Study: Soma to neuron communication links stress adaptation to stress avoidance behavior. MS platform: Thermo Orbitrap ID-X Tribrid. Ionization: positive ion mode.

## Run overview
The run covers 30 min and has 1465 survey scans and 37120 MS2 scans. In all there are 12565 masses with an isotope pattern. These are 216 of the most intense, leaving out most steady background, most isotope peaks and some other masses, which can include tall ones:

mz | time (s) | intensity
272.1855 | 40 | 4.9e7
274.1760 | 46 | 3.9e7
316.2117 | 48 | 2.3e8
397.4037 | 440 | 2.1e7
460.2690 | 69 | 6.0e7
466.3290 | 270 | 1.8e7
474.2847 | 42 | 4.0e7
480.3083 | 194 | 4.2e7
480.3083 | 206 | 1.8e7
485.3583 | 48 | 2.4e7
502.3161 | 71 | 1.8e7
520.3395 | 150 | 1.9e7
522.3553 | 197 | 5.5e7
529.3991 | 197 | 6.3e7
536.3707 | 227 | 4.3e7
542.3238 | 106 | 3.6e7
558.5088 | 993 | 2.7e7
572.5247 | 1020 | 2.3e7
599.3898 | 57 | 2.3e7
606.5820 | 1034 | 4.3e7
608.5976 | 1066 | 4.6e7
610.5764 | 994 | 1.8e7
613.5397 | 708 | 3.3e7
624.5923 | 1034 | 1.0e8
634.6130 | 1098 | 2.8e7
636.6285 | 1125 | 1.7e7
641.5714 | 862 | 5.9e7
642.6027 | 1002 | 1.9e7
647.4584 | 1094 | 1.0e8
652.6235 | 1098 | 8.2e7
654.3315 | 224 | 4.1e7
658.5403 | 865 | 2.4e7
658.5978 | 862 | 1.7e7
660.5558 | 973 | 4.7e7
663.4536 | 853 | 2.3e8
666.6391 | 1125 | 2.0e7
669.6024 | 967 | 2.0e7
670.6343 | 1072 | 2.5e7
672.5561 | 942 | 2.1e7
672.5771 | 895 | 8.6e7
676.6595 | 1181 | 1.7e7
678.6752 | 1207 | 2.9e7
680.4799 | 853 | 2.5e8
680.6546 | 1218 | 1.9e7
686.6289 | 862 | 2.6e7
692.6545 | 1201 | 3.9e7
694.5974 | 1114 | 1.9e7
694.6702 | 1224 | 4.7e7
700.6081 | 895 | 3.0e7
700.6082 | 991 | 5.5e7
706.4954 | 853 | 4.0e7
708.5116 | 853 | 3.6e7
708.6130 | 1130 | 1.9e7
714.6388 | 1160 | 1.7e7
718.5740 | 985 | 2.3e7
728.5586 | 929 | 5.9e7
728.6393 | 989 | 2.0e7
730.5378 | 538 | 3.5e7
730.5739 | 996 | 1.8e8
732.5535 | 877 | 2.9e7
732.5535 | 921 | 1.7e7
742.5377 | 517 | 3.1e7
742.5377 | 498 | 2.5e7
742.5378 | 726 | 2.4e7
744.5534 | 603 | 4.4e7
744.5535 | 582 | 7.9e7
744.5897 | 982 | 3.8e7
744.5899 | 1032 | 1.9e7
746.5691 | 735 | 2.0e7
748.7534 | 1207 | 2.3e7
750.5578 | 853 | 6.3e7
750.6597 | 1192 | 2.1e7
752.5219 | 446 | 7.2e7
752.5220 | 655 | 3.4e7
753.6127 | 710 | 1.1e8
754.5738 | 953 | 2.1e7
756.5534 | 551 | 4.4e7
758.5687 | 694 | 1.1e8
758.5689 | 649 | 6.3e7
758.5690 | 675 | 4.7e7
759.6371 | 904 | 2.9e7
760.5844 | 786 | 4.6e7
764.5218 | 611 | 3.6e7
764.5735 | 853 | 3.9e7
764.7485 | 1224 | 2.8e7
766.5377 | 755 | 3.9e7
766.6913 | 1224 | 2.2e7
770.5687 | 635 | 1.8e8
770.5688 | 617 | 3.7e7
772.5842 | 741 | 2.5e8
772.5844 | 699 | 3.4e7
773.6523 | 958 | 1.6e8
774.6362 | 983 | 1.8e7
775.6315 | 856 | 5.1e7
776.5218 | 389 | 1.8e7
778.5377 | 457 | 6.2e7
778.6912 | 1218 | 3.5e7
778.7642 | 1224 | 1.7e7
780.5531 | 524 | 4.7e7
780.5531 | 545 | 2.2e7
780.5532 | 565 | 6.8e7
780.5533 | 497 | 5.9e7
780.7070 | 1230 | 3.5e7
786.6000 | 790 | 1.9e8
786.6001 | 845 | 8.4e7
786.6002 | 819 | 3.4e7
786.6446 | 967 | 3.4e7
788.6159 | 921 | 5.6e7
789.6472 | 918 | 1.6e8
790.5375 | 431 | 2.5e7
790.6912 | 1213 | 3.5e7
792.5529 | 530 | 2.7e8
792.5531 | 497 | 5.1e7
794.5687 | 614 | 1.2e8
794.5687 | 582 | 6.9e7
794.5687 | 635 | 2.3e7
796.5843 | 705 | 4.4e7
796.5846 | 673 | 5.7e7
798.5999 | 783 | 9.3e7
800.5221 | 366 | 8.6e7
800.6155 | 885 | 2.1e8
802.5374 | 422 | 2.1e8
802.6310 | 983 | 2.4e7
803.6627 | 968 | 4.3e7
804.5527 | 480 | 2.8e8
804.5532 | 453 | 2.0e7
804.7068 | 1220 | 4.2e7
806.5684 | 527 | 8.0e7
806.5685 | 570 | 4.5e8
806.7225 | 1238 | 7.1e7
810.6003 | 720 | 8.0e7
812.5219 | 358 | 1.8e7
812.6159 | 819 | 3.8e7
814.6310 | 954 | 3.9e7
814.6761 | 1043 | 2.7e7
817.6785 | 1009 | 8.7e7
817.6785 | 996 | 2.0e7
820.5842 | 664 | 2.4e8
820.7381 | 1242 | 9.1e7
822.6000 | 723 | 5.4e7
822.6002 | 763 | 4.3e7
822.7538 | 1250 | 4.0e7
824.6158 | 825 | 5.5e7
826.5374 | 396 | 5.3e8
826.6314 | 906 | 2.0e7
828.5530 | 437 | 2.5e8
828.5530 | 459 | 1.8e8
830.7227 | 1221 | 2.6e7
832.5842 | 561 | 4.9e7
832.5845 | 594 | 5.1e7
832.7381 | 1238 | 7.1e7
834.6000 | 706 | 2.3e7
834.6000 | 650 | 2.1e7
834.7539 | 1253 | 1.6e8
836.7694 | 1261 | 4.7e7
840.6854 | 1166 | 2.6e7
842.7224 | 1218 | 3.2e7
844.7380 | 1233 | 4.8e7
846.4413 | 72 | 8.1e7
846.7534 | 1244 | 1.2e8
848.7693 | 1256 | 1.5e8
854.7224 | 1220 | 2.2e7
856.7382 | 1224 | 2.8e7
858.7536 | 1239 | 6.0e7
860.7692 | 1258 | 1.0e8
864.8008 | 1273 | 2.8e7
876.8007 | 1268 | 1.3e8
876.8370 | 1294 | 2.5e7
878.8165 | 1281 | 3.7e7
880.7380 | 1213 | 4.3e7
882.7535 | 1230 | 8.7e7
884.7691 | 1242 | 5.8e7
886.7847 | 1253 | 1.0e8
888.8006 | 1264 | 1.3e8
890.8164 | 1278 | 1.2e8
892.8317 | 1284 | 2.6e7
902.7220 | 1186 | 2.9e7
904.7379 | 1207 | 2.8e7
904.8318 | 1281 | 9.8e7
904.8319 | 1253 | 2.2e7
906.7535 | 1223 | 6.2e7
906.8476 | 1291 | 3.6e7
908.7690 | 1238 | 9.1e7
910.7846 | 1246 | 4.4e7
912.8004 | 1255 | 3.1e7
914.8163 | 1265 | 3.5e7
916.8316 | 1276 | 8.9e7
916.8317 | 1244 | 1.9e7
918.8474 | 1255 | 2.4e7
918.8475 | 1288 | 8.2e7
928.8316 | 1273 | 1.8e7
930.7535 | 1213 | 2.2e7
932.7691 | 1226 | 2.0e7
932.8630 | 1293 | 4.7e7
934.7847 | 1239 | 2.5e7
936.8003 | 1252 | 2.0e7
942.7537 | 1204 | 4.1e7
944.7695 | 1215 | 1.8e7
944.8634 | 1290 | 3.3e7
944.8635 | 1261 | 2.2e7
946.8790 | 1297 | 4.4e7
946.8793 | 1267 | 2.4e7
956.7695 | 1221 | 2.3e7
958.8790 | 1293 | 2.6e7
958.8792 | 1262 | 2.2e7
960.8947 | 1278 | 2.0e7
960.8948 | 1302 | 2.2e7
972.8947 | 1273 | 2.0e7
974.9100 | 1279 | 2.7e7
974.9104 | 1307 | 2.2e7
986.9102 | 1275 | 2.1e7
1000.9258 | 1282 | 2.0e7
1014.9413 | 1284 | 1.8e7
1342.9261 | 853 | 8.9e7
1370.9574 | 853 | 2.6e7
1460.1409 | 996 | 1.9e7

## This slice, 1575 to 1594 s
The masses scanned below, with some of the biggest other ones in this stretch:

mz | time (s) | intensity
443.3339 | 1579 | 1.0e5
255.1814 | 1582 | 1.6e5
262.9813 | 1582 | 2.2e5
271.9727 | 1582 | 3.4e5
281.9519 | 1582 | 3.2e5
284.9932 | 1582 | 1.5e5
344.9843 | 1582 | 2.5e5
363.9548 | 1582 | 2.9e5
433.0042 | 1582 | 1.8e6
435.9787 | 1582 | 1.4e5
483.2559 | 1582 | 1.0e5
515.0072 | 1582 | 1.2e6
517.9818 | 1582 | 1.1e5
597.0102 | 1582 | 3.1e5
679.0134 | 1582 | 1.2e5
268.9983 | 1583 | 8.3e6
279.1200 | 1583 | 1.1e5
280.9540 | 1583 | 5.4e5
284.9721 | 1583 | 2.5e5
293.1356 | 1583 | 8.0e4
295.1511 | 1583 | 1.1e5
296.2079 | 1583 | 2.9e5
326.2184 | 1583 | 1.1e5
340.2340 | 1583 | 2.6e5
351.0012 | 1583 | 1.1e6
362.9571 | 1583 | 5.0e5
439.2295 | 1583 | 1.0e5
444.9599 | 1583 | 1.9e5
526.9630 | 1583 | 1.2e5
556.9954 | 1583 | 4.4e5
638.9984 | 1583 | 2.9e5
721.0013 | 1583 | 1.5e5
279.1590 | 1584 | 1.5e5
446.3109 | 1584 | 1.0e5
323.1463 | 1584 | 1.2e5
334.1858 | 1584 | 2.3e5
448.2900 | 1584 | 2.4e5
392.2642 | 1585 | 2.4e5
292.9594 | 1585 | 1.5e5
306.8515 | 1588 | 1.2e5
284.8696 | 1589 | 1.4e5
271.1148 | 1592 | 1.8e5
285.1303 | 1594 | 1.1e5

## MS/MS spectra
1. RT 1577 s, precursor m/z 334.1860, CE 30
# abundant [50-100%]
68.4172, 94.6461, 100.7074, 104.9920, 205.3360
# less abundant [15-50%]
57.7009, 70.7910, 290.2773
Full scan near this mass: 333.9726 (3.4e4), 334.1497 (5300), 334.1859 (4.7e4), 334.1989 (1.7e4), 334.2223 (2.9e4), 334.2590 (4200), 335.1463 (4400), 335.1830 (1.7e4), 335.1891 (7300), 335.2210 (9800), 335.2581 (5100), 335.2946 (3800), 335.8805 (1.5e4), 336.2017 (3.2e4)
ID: Ion formula C15H28NO7+; adduct and structure open. This scan alone may not settle the call. Much of the strong signal is not assigned to this ion. The spectrum may be mixed.

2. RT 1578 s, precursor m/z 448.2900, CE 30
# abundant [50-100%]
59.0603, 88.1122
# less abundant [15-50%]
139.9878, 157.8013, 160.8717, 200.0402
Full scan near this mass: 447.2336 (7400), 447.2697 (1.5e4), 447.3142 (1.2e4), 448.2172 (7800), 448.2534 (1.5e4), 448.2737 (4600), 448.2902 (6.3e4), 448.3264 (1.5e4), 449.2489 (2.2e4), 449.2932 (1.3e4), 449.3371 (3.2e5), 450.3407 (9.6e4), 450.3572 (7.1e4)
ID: Ion formula C22H42NO8+; adduct and structure open. This scan alone may not settle the call. Much of the strong signal is not assigned to this ion.

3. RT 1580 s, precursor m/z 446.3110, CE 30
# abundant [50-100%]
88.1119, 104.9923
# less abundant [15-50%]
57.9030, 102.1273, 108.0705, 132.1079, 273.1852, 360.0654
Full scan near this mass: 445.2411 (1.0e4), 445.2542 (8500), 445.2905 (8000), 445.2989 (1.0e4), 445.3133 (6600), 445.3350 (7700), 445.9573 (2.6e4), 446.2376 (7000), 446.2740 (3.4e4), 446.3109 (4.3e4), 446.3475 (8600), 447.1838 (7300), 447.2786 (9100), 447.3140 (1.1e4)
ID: Small ions: 102.1273 C6H16N+, 88.1119 C5H14N+. The spectrum may be mixed.

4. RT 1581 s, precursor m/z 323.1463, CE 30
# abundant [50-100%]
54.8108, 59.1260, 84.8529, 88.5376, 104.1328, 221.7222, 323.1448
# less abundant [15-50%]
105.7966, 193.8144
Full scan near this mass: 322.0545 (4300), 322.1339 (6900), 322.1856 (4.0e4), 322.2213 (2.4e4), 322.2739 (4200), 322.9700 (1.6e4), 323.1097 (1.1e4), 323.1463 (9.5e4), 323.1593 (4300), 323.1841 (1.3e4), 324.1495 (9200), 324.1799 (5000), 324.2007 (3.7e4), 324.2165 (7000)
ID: Best ion formula, uncertain: C15H24NaO6+. Another ion of the same compound would help confirm this. Much of the strong signal is not assigned to this ion.

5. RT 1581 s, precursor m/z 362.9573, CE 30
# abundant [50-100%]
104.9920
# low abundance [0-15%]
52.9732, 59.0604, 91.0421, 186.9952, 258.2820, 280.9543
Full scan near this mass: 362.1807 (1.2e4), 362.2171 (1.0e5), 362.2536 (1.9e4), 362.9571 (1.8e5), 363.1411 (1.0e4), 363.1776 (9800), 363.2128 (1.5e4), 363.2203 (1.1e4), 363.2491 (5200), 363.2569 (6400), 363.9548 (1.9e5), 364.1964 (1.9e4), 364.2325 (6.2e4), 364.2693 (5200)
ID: Likely salt cluster ion: C2H11O9Na8+. Estimated probability 0.95. The spectrum may be mixed.

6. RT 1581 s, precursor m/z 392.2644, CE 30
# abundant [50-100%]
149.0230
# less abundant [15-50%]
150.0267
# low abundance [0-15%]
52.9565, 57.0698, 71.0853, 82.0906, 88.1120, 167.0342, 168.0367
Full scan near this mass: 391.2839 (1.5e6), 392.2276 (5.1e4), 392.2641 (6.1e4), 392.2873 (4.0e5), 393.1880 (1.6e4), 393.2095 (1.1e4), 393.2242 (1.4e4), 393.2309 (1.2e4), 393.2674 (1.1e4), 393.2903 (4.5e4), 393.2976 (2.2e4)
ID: Small ions: 88.1120 C5H14N+, 71.0853 C5H11+, 57.0698 C4H9+. The spectrum may be mixed.

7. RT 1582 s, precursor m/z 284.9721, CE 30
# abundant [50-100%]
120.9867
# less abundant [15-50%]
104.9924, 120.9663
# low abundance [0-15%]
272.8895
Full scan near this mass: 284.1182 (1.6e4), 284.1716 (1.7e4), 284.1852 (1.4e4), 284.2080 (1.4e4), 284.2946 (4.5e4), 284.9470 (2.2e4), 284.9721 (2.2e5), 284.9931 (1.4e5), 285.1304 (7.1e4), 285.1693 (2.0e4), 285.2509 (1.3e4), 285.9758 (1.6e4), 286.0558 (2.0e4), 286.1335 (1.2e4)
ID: Reads as inorganic or metal-containing ion. Estimated probability 0.80. The spectrum may be mixed.

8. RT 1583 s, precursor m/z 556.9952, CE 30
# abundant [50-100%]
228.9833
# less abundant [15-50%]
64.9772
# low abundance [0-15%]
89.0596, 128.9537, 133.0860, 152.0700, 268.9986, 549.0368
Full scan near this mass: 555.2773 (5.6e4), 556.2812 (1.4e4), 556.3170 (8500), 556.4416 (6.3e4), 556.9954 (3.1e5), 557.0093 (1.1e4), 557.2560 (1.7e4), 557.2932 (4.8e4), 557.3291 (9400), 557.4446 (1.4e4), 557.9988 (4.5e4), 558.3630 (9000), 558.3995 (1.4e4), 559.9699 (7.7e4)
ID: Reads as inorganic or metal-containing ion. Estimated probability 0.80.

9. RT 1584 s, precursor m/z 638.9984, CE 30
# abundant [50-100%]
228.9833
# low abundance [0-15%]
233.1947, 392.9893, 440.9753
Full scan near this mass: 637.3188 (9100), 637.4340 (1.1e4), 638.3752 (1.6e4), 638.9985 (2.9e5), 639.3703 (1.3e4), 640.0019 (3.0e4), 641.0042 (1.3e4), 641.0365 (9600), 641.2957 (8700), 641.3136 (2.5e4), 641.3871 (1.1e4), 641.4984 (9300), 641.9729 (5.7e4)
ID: Reads as inorganic or metal-containing ion. Estimated probability 0.65.

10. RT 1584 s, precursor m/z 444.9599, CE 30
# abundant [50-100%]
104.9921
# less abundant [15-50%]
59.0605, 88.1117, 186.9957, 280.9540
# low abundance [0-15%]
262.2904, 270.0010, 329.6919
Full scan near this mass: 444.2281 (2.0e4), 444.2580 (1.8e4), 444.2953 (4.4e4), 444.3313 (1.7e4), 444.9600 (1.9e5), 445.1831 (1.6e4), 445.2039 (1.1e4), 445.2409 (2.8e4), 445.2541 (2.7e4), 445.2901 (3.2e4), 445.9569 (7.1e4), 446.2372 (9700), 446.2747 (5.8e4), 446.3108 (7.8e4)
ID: Small ions: 88.1117 C5H14N+, 59.0605 C2H7N2+. The spectrum may be mixed.

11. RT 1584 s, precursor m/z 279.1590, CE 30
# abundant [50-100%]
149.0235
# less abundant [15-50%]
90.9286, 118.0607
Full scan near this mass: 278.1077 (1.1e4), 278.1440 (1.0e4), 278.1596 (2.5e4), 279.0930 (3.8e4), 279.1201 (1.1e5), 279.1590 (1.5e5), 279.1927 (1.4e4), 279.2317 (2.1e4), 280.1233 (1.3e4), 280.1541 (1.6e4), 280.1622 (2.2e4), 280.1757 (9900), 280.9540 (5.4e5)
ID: Ion formula C16H23O4+; adduct and structure open. Estimated probability 0.95. Class: Benzene and substituted derivatives.
Fragment ions:
149.0235: C8H5O3+

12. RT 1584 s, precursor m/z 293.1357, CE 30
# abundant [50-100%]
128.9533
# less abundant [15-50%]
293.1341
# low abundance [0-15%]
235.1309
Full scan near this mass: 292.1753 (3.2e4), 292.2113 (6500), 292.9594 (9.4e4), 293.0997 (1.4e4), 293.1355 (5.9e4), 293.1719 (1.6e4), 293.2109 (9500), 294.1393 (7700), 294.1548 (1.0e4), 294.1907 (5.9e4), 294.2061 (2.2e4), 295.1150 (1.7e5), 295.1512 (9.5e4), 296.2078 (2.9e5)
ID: Best ion formula, uncertain: C14H22NaO5+. Another ion of the same compound would help confirm this. Much of the strong signal is not assigned to this ion. The spectrum may be mixed.

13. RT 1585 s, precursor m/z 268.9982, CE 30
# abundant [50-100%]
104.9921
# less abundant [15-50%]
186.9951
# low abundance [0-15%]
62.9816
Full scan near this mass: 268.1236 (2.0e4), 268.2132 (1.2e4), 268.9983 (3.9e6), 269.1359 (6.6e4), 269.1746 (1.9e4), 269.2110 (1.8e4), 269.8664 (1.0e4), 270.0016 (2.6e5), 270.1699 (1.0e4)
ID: Likely salt cluster ion: C6H9O6Na4+. Estimated probability 0.97.

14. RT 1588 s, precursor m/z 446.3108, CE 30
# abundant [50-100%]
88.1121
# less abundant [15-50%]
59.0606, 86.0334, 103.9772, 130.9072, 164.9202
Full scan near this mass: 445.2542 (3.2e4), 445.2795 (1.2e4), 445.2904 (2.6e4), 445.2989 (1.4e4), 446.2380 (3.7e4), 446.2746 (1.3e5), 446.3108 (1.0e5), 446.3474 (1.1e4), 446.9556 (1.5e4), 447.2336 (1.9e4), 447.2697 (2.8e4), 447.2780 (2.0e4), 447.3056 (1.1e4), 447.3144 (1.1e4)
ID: Small ions: 88.1121 C5H14N+, 59.0606 C2H7N2+. The spectrum may be mixed.

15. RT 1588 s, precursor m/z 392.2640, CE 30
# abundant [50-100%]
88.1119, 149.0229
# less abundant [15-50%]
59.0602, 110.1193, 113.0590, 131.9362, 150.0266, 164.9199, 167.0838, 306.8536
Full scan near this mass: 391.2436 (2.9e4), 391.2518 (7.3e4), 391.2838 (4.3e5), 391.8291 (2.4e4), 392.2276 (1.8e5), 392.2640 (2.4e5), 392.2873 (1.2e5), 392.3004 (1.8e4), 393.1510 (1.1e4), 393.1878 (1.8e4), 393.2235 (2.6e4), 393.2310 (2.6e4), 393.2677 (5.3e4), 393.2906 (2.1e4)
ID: Best ion formula, uncertain: C19H38NO7+. Another ion of the same compound would help confirm this. Much of the strong signal is not assigned to this ion. The spectrum may be mixed.

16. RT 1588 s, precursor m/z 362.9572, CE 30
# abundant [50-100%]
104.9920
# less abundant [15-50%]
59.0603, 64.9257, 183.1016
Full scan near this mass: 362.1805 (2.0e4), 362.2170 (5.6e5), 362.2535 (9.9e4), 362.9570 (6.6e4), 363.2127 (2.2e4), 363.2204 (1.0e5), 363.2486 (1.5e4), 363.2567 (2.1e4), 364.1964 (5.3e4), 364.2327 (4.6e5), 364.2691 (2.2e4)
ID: Likely salt cluster ion: C2H11O9Na8+. This scan alone may not settle the call. Estimated probability 0.93. The spectrum may be mixed.

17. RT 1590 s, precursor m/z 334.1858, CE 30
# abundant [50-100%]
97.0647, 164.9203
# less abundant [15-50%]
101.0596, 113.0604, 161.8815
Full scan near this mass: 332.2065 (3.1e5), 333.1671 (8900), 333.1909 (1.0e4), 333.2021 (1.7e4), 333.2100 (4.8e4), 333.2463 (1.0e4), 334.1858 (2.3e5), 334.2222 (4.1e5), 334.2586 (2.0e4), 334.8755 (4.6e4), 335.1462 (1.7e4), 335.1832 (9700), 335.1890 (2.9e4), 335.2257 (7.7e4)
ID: Ion formula C15H28NO7+; adduct and structure open. This scan alone may not settle the call. Estimated probability 0.92. The spectrum may be mixed.
Fragment ions:
113.0604: C6H9O2+
101.0596: C5H9O2+
97.0647: C6H9O+

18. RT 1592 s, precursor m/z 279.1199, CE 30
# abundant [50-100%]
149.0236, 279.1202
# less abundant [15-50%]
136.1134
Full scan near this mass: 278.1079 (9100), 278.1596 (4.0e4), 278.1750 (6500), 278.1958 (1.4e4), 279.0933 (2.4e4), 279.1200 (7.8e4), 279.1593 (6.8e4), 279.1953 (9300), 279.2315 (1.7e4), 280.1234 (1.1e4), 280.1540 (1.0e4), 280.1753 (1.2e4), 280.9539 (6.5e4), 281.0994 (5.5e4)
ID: C13H20NaO5+; most likely C13H20O5 as [M+Na]+. No structure assigned. Another ion of the same compound would help confirm this. Estimated probability 0.90.
Fragment ions:
279.1202: precursor
149.0236: C8H5O3+

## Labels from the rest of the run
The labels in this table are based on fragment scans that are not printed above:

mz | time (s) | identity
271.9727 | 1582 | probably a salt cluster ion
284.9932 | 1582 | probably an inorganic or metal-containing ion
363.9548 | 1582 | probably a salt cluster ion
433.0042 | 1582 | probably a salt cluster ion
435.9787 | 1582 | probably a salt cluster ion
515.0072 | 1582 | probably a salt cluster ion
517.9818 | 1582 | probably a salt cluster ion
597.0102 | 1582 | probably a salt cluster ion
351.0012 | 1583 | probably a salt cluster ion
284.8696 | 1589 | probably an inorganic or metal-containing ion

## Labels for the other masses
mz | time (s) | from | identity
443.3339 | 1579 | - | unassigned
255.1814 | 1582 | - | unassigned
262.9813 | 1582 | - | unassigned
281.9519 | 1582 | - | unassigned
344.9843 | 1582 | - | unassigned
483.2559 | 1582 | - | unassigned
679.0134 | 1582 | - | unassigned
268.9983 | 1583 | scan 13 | probably a salt cluster ion
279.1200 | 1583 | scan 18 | probably C13H20O5 [M+Na]+
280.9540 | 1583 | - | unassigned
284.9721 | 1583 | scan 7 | probably an inorganic or metal-containing ion
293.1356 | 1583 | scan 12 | tentatively C14H22NaO5+ (the spectrum may be mixed)
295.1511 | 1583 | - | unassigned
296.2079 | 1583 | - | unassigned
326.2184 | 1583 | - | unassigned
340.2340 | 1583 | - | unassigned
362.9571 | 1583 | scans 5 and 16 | probably a salt cluster ion
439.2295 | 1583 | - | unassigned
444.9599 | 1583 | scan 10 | unassigned
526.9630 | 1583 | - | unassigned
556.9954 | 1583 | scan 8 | probably an inorganic or metal-containing ion
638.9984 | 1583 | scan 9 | probably an inorganic or metal-containing ion
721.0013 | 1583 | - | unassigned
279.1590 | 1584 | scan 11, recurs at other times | C16H23O4+ (perhaps background, or a peak's tail)
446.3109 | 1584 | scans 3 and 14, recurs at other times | unassigned (perhaps background, or a peak's tail)
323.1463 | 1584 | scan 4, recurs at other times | tentatively C15H24NaO6+ (the spectrum may be mixed) (perhaps background, or a peak's tail)
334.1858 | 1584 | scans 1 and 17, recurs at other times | probably C15H28NO7+ (the spectrum may be mixed) (perhaps background, or a peak's tail)
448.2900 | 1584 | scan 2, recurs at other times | probably C22H42NO8+ (the spectrum may be mixed) (perhaps background, or a peak's tail)
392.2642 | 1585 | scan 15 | tentatively C19H38NO7+ (the spectrum may be mixed)
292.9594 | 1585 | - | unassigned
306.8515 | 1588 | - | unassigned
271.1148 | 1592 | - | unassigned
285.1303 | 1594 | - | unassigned